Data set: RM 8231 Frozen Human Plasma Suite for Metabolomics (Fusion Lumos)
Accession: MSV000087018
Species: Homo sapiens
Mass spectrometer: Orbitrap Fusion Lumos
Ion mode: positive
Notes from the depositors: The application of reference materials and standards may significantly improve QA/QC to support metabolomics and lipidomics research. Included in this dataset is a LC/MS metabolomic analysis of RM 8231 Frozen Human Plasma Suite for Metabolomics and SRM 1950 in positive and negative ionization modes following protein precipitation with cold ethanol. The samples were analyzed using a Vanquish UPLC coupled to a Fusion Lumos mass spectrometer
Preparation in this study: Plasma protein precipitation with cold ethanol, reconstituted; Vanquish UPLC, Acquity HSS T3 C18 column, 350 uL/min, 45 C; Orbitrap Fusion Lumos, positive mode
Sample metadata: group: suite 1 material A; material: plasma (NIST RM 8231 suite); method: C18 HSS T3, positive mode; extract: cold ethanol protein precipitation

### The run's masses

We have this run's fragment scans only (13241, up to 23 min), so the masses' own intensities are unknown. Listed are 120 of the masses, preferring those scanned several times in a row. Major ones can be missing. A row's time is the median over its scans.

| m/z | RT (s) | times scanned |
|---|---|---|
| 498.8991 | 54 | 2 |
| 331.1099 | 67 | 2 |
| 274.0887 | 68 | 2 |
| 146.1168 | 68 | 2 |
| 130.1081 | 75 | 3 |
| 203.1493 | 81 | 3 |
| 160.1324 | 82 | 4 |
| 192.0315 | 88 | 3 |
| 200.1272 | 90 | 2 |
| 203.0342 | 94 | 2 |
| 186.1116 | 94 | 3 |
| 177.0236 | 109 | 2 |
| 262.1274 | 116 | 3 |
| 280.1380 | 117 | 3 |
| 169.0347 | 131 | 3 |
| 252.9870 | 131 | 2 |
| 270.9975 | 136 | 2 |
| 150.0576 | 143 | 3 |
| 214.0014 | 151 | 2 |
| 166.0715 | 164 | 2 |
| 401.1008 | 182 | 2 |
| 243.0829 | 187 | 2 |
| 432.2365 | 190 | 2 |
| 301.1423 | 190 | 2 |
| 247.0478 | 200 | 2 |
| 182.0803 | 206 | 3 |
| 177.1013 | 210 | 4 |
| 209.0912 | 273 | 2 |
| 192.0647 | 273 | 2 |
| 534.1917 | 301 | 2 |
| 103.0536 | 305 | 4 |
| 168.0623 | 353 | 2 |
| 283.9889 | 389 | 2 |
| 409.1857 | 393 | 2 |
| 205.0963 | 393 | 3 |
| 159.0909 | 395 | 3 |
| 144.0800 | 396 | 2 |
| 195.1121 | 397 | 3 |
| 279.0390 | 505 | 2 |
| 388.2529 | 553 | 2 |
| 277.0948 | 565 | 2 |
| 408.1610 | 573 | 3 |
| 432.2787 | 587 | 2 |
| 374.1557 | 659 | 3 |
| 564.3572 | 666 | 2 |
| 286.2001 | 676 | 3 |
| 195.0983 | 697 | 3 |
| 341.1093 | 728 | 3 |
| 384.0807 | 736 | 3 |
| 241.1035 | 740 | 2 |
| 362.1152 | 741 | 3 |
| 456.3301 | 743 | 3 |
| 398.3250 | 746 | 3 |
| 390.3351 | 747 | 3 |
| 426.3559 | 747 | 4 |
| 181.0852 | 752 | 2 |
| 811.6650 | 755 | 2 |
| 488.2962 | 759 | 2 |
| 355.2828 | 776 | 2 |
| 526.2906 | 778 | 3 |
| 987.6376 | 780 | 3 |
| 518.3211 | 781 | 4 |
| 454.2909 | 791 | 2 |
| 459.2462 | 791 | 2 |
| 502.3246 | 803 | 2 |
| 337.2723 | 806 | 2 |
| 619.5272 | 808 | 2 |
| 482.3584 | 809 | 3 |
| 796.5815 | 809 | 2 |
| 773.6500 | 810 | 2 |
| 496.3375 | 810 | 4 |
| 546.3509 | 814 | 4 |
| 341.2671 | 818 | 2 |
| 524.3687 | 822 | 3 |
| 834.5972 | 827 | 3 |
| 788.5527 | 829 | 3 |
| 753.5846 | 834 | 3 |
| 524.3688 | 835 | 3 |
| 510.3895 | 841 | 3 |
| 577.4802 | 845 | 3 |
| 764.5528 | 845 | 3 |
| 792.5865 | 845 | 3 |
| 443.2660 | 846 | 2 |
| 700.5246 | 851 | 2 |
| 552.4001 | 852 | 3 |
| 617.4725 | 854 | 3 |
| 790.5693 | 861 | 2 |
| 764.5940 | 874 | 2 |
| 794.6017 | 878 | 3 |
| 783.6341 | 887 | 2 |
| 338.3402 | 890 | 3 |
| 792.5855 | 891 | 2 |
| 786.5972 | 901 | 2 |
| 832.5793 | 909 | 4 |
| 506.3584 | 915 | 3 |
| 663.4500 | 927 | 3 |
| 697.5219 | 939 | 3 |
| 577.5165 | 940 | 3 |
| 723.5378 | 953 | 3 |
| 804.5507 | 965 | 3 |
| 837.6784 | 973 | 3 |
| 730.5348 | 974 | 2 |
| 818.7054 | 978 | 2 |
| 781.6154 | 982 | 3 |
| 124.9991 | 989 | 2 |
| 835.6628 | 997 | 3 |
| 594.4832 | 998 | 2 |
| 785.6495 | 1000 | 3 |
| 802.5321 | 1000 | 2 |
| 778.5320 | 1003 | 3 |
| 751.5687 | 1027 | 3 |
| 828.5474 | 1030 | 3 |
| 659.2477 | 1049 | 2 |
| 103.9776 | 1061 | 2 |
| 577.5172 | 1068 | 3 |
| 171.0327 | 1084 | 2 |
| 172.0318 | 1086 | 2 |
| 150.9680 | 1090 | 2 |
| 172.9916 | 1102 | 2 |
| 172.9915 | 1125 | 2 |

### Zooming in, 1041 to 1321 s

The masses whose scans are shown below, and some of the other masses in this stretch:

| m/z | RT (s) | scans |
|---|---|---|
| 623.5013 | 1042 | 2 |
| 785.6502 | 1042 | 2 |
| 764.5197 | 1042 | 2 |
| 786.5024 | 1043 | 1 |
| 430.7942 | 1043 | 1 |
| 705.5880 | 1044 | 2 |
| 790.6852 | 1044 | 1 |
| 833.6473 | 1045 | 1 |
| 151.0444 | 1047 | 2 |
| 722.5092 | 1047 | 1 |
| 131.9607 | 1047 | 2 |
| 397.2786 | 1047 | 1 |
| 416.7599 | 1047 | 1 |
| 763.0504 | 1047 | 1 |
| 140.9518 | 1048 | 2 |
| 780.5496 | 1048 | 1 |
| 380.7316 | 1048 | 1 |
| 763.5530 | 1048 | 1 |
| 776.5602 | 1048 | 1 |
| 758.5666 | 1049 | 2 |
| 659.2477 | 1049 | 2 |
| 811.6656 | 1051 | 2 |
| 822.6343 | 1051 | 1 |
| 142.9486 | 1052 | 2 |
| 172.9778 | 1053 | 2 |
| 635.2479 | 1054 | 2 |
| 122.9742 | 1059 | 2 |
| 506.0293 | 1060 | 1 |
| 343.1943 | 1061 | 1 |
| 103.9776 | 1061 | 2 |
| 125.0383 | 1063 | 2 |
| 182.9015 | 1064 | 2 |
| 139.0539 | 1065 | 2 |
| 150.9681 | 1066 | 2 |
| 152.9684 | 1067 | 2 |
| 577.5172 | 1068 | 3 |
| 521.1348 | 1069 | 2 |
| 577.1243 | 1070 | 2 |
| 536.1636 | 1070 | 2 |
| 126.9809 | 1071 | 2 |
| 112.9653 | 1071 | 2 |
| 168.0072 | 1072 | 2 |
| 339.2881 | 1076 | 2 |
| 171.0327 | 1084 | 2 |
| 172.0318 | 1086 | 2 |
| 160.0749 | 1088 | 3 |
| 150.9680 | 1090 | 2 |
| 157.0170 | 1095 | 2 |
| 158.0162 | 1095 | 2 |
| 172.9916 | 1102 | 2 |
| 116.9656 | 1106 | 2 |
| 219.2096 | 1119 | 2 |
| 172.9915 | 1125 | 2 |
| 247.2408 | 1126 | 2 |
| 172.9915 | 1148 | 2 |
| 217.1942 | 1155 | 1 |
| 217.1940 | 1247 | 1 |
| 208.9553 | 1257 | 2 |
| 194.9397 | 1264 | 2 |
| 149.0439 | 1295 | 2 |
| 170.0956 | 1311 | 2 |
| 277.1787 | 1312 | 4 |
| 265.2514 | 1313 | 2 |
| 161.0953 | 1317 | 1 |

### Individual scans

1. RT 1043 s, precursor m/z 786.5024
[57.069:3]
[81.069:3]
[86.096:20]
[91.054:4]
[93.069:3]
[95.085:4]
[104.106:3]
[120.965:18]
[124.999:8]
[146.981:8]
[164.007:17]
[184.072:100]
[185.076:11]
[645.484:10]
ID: Tentative composition C43H74NNaO8P+. Class: Glycerophospholipids.
Assigned peaks: 86.096 = C5H12N+ | 146.981 = C2H5NaO4P+ | 164.007 = C2H8NNaO4P+ | 645.484 = C39H68NO4P+•

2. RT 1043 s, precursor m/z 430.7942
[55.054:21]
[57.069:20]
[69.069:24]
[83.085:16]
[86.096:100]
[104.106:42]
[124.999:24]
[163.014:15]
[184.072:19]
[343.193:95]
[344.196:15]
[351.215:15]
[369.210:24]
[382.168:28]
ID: By mass alone: 104.106 C5H14NO+, 86.096 C5H12N+, 83.085 C6H11+, 69.069 C5H9+, 57.069 C4H9+, 55.054 C4H7+. Possible markers: 104.106 (choline).

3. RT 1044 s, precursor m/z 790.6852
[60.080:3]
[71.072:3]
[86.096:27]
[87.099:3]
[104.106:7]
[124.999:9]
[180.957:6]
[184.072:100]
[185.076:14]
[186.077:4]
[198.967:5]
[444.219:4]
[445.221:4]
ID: [M+H]+ of SM 40:0;O2, C45H93N2O6P. What was isolated is the M+1 isotope of that ion.

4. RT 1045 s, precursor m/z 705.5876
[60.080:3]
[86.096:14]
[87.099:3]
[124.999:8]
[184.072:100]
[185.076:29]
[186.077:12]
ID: Lipid: SM 34:0;O2 (C39H81N2O6P, [M+H]+).
Assigned peaks: 86.096 = C5H12N+ | 124.999 = C2H6O4P+ | 184.072 = C5H15NO4P+

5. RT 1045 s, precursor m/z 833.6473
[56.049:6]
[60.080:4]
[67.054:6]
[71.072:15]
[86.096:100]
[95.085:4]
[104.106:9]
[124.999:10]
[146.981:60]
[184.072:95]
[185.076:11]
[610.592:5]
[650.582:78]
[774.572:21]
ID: Composition C47H91N2NaO6P+; not identified further.
Assigned peaks: 56.049 = C3H6N+ | 60.080 = C3H10N+ | 67.054 = C5H7+ | 86.096 = C5H12N+ | 95.085 = C7H11+ | 104.106 = C5H14NO+ | 146.981 = C2H5NaO4P+ | 774.572 = C44H82NNaO6P+ loss of C3H9N

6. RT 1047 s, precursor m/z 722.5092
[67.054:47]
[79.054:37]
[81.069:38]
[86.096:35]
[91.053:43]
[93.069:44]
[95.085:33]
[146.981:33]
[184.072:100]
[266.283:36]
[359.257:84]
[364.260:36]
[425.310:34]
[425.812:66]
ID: Composition C41H73NO7P+; not identified further. Class: Glycerophospholipids.
Assigned peaks: 67.054 = C5H7+ | 79.054 = C6H7+ | 81.069 = C6H9+ | 86.096 = C5H12N+ | 91.053 = C7H7+ | 93.069 = C7H9+ | 95.085 = C7H11+ | 184.072 = C5H15NO4P+ | 266.283 = C18H36N+ | 364.260 = C25H34NO+

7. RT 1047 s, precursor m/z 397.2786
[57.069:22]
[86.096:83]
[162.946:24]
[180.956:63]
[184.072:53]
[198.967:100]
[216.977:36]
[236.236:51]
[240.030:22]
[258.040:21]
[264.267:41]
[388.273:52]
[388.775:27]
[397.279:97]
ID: By mass alone: 86.096 C5H12N+, 57.069 C4H9+.

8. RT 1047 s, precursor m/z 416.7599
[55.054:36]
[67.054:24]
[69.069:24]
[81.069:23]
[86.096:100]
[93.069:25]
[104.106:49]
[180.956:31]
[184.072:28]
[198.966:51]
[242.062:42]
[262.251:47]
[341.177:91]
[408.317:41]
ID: By mass alone: 104.106 C5H14NO+, 93.069 C7H9+, 86.096 C5H12N+, 81.069 C6H9+, 69.069 C5H9+, 67.054 C5H7+, 55.054 C4H7+. Possible markers: 104.106 (choline).

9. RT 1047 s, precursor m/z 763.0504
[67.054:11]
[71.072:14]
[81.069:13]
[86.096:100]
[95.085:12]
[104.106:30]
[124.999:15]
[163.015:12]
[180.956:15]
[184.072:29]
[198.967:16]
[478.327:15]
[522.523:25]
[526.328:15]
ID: By mass alone: 104.106 C5H14NO+, 95.085 C7H11+, 86.096 C5H12N+, 81.069 C6H9+, 67.054 C5H7+. Possible markers: 104.106 (choline).

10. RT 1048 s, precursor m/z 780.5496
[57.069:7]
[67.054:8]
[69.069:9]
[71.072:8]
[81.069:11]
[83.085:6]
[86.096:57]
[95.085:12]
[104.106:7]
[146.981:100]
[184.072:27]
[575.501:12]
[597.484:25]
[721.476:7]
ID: Ion C42H80NNaO8P+, likely [M+Na]+ of C42H80NO8P; structure open.
Assigned peaks: 57.069 = C4H9+ | 67.054 = C5H7+ | 69.069 = C5H9+ | 81.069 = C6H9+ | 83.085 = C6H11+ | 86.096 = C5H12N+ | 95.085 = C7H11+ | 104.106 = C5H14NO+ | 146.981 = C2H5NaO4P+ | 597.484 = C39H65O4+

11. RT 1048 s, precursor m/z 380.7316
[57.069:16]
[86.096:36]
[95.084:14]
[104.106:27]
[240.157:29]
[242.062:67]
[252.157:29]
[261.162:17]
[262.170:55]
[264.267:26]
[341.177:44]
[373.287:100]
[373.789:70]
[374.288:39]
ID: By mass alone: 104.106 C5H14NO+, 95.084 C7H11+, 86.096 C5H12N+, 57.069 C4H9+. Possible markers: 104.106 (choline).

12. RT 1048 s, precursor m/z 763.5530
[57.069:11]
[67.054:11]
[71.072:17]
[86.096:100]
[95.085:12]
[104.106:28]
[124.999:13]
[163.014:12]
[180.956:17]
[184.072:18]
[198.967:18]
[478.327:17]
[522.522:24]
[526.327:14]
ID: By mass alone: 104.106 C5H14NO+, 95.085 C7H11+, 86.096 C5H12N+, 67.054 C5H7+, 57.069 C4H9+. Possible markers: 104.106 (choline).

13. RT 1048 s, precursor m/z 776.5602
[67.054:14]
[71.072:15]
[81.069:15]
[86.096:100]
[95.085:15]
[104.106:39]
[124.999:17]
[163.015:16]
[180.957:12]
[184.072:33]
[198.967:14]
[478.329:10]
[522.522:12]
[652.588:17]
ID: By mass alone: 104.106 C5H14NO+, 95.085 C7H11+, 86.096 C5H12N+, 81.069 C6H9+, 67.054 C5H7+. Possible markers: 104.106 (choline).

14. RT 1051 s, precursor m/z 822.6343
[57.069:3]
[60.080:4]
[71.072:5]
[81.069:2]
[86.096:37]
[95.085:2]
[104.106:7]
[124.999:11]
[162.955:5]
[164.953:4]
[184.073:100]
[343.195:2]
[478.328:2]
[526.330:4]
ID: Lipid: PC O-40:5 (C48H88NO7P, [M+H]+).
Assigned peaks: 86.096 = C5H12N+ | 104.106 = C5H14NO+ | 124.999 = C2H6O4P+ | 184.073 = C5H15NO4P+

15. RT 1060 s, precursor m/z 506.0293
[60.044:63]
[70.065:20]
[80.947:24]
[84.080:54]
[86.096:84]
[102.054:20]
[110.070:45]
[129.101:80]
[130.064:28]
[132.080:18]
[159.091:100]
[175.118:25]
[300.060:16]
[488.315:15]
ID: By mass alone: 159.091 C10H11N2+, 132.080 C9H10N+, 130.064 C9H8N+, 129.101 C6H13N2O+, 110.070 C5H8N3+, 102.054 C4H8NO2+, 86.096 C5H12N+, 84.080 C5H10N+, 70.065 C4H8N+, 60.044 C2H6NO+. Possible markers: 159.091 (tryptophan immonium), 130.064 (indole methylene), 110.070 (histidine immonium). Formula candidates: C11H18N5O14P2+ 0.32.

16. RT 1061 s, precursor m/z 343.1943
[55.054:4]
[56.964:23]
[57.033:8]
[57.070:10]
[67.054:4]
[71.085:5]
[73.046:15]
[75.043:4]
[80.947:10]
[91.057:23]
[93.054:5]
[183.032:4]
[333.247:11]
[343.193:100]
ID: By mass alone: 93.054 C3H9O3+, 75.043 C3H7O2+, 71.085 C5H11+, 67.054 C5H7+, 57.070 C4H9+, 57.033 C3H5O+, 55.054 C4H7+.

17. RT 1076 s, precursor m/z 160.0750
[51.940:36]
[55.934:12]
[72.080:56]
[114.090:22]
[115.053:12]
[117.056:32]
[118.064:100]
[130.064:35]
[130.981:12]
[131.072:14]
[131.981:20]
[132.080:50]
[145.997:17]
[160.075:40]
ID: Ion C10H10NO+, likely [M+H]+ of C10H9NO; structure open.
Candidates for C10H9NO [M+H]+, with the chance of each: Indole-3-acetaldehyde, O=CCc1c[nH]c2ccccc12 (49%) | something else (51%)
Assigned peaks: 115.053 = C9H7+ loss of CH3NO | 117.056 = C8H7N+• | 118.064 = C8H8N+ loss of C2H2O | 130.064 = C9H8N+ loss of CH2O | 131.072 = C9H9N+• | 132.080 = C9H10N+ loss of CO | 160.075 = C10H10NO+ (precursor)

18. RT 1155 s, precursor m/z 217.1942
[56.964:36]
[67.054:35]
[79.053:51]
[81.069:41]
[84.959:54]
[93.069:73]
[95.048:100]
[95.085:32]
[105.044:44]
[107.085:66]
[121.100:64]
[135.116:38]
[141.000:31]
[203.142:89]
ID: Tentative composition C16H25+. This spectrum alone may not be enough to confirm it.
Assigned peaks: 67.054 = C5H7+ | 79.053 = C6H7+ | 81.069 = C6H9+ | 93.069 = C7H9+ | 95.085 = C7H11+ | 107.085 = C8H11+ | 121.100 = C9H13+ loss of C7H12 | 135.116 = C10H15+ loss of C6H10

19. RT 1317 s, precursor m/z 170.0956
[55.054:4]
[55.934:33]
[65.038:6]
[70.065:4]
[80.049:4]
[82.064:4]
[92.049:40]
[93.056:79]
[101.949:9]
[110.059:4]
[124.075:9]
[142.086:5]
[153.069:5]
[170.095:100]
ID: Composition C12H12N+; not identified further. Class: Benzene and substituted derivatives.
Assigned peaks: 55.054 = C4H7+ | 65.038 = C5H5+ | 70.065 = C4H8N+ | 80.049 = C5H6N+ loss of C7H6 | 82.064 = C5H8N+ loss of C7H4 | 92.049 = C6H6N+ loss of C6H6 | 93.056 = C6H7N+• | 153.069 = C12H9+ loss of NH3 | 170.095 = C12H12N+ (precursor)

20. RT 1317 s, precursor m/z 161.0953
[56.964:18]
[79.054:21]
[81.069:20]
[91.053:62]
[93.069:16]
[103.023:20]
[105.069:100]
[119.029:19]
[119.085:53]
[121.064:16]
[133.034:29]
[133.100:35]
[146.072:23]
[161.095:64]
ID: Composition C11H13O+; not identified further.
Assigned peaks: 79.054 = C6H7+ loss of C5H6O | 81.069 = C6H9+ loss of C5H4O | 91.053 = C7H7+ loss of C4H6O | 93.069 = C7H9+ loss of C4H4O | 105.069 = C8H9+ loss of C3H4O | 119.085 = C9H11+ loss of C2H2O | 121.064 = C8H9O+ loss of C3H4 | 133.100 = C10H13+ loss of CO | 146.072 = C10H10O+• | 161.095 = C11H13O+ (precursor)

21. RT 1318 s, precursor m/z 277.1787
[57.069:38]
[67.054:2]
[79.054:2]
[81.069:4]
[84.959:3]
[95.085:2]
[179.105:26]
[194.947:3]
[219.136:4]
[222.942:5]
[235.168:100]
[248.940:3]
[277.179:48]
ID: Composition C17H25O3+; not identified further.
Assigned peaks: 57.069 = C4H9+ | 81.069 = C6H9+ | 179.105 = C11H15O2+ loss of C6H10O | 219.136 = C14H19O2+ loss of C3H6O | 235.168 = C15H23O2+ loss of C2H2O | 277.179 = C17H25O3+ (precursor)

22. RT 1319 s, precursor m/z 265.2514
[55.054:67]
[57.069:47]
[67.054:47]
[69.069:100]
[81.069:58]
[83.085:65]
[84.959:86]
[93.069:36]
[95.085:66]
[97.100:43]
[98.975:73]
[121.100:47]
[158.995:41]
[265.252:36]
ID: Composition C18H33O+; not identified further.
Assigned peaks: 55.054 = C4H7+ | 57.069 = C4H9+ | 67.054 = C5H7+ | 69.069 = C5H9+ | 81.069 = C6H9+ | 83.085 = C6H11+ | 93.069 = C7H9+ | 95.085 = C7H11+ | 97.100 = C7H13+ | 121.100 = C9H13+ | 265.252 = C18H33O+ (precursor)

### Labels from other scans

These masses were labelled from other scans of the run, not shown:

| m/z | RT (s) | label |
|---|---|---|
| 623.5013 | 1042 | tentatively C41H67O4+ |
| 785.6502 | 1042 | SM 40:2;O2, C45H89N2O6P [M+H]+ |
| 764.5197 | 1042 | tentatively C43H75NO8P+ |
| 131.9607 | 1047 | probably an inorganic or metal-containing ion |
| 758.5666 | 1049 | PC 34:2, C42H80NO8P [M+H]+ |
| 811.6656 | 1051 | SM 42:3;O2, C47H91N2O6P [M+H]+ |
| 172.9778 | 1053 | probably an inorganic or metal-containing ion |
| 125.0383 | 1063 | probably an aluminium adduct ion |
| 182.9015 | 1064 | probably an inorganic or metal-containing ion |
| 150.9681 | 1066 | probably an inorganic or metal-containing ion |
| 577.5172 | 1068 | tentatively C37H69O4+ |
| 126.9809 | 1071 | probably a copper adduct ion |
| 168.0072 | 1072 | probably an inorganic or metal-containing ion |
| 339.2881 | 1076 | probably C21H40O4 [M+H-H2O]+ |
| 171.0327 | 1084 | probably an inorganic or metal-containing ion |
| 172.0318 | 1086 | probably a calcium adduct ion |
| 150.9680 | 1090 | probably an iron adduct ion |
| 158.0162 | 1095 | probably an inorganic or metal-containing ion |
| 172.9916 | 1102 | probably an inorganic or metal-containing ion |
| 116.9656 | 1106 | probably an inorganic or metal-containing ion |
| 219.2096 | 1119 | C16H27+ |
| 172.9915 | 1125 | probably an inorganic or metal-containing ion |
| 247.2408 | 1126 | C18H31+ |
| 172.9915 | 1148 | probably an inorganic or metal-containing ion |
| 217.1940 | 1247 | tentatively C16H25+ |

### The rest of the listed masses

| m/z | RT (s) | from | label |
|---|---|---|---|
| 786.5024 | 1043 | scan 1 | tentatively C43H74NNaO8P+ |
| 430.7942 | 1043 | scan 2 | unassigned |
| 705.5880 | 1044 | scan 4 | SM 34:0;O2, C39H81N2O6P [M+H]+ |
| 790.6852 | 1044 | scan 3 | perhaps an isotope peak of C45H94N2O6P+ |
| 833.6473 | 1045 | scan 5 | C47H91N2NaO6P+ |
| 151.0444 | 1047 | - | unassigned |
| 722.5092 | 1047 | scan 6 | C41H73NO7P+ |
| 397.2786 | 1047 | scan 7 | unassigned |
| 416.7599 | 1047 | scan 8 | unassigned |
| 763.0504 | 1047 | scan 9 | unassigned |
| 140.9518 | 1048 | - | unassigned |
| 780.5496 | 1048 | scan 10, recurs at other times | probably C42H80NO8P [M+Na]+ (perhaps background, or a peak's tail) |
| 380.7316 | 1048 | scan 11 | unassigned |
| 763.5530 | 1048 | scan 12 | unassigned |
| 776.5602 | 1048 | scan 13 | unassigned |
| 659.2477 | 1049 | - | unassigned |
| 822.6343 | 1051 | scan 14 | PC O-40:5, C48H88NO7P [M+H]+ |
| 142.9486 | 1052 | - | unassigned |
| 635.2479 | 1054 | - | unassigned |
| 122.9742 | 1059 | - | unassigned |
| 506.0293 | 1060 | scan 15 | unassigned |
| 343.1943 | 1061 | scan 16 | unassigned |
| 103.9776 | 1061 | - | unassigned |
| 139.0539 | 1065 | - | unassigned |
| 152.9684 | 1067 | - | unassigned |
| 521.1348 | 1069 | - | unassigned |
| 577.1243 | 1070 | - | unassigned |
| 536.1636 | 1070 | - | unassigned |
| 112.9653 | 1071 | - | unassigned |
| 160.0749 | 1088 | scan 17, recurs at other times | probably C10H9NO [M+H]+ (perhaps background, or a peak's tail) |
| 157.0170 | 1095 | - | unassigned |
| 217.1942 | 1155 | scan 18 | tentatively C16H25+ |
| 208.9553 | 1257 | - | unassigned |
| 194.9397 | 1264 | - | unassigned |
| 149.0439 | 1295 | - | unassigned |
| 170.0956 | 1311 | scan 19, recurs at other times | C12H12N+ (perhaps background, or a peak's tail) |
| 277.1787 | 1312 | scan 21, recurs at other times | C17H25O3+ (perhaps background, or a peak's tail) |
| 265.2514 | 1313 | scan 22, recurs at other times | C18H33O+ (perhaps background, or a peak's tail) |
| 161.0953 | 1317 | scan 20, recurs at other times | C11H13O+ (perhaps background, or a peak's tail) |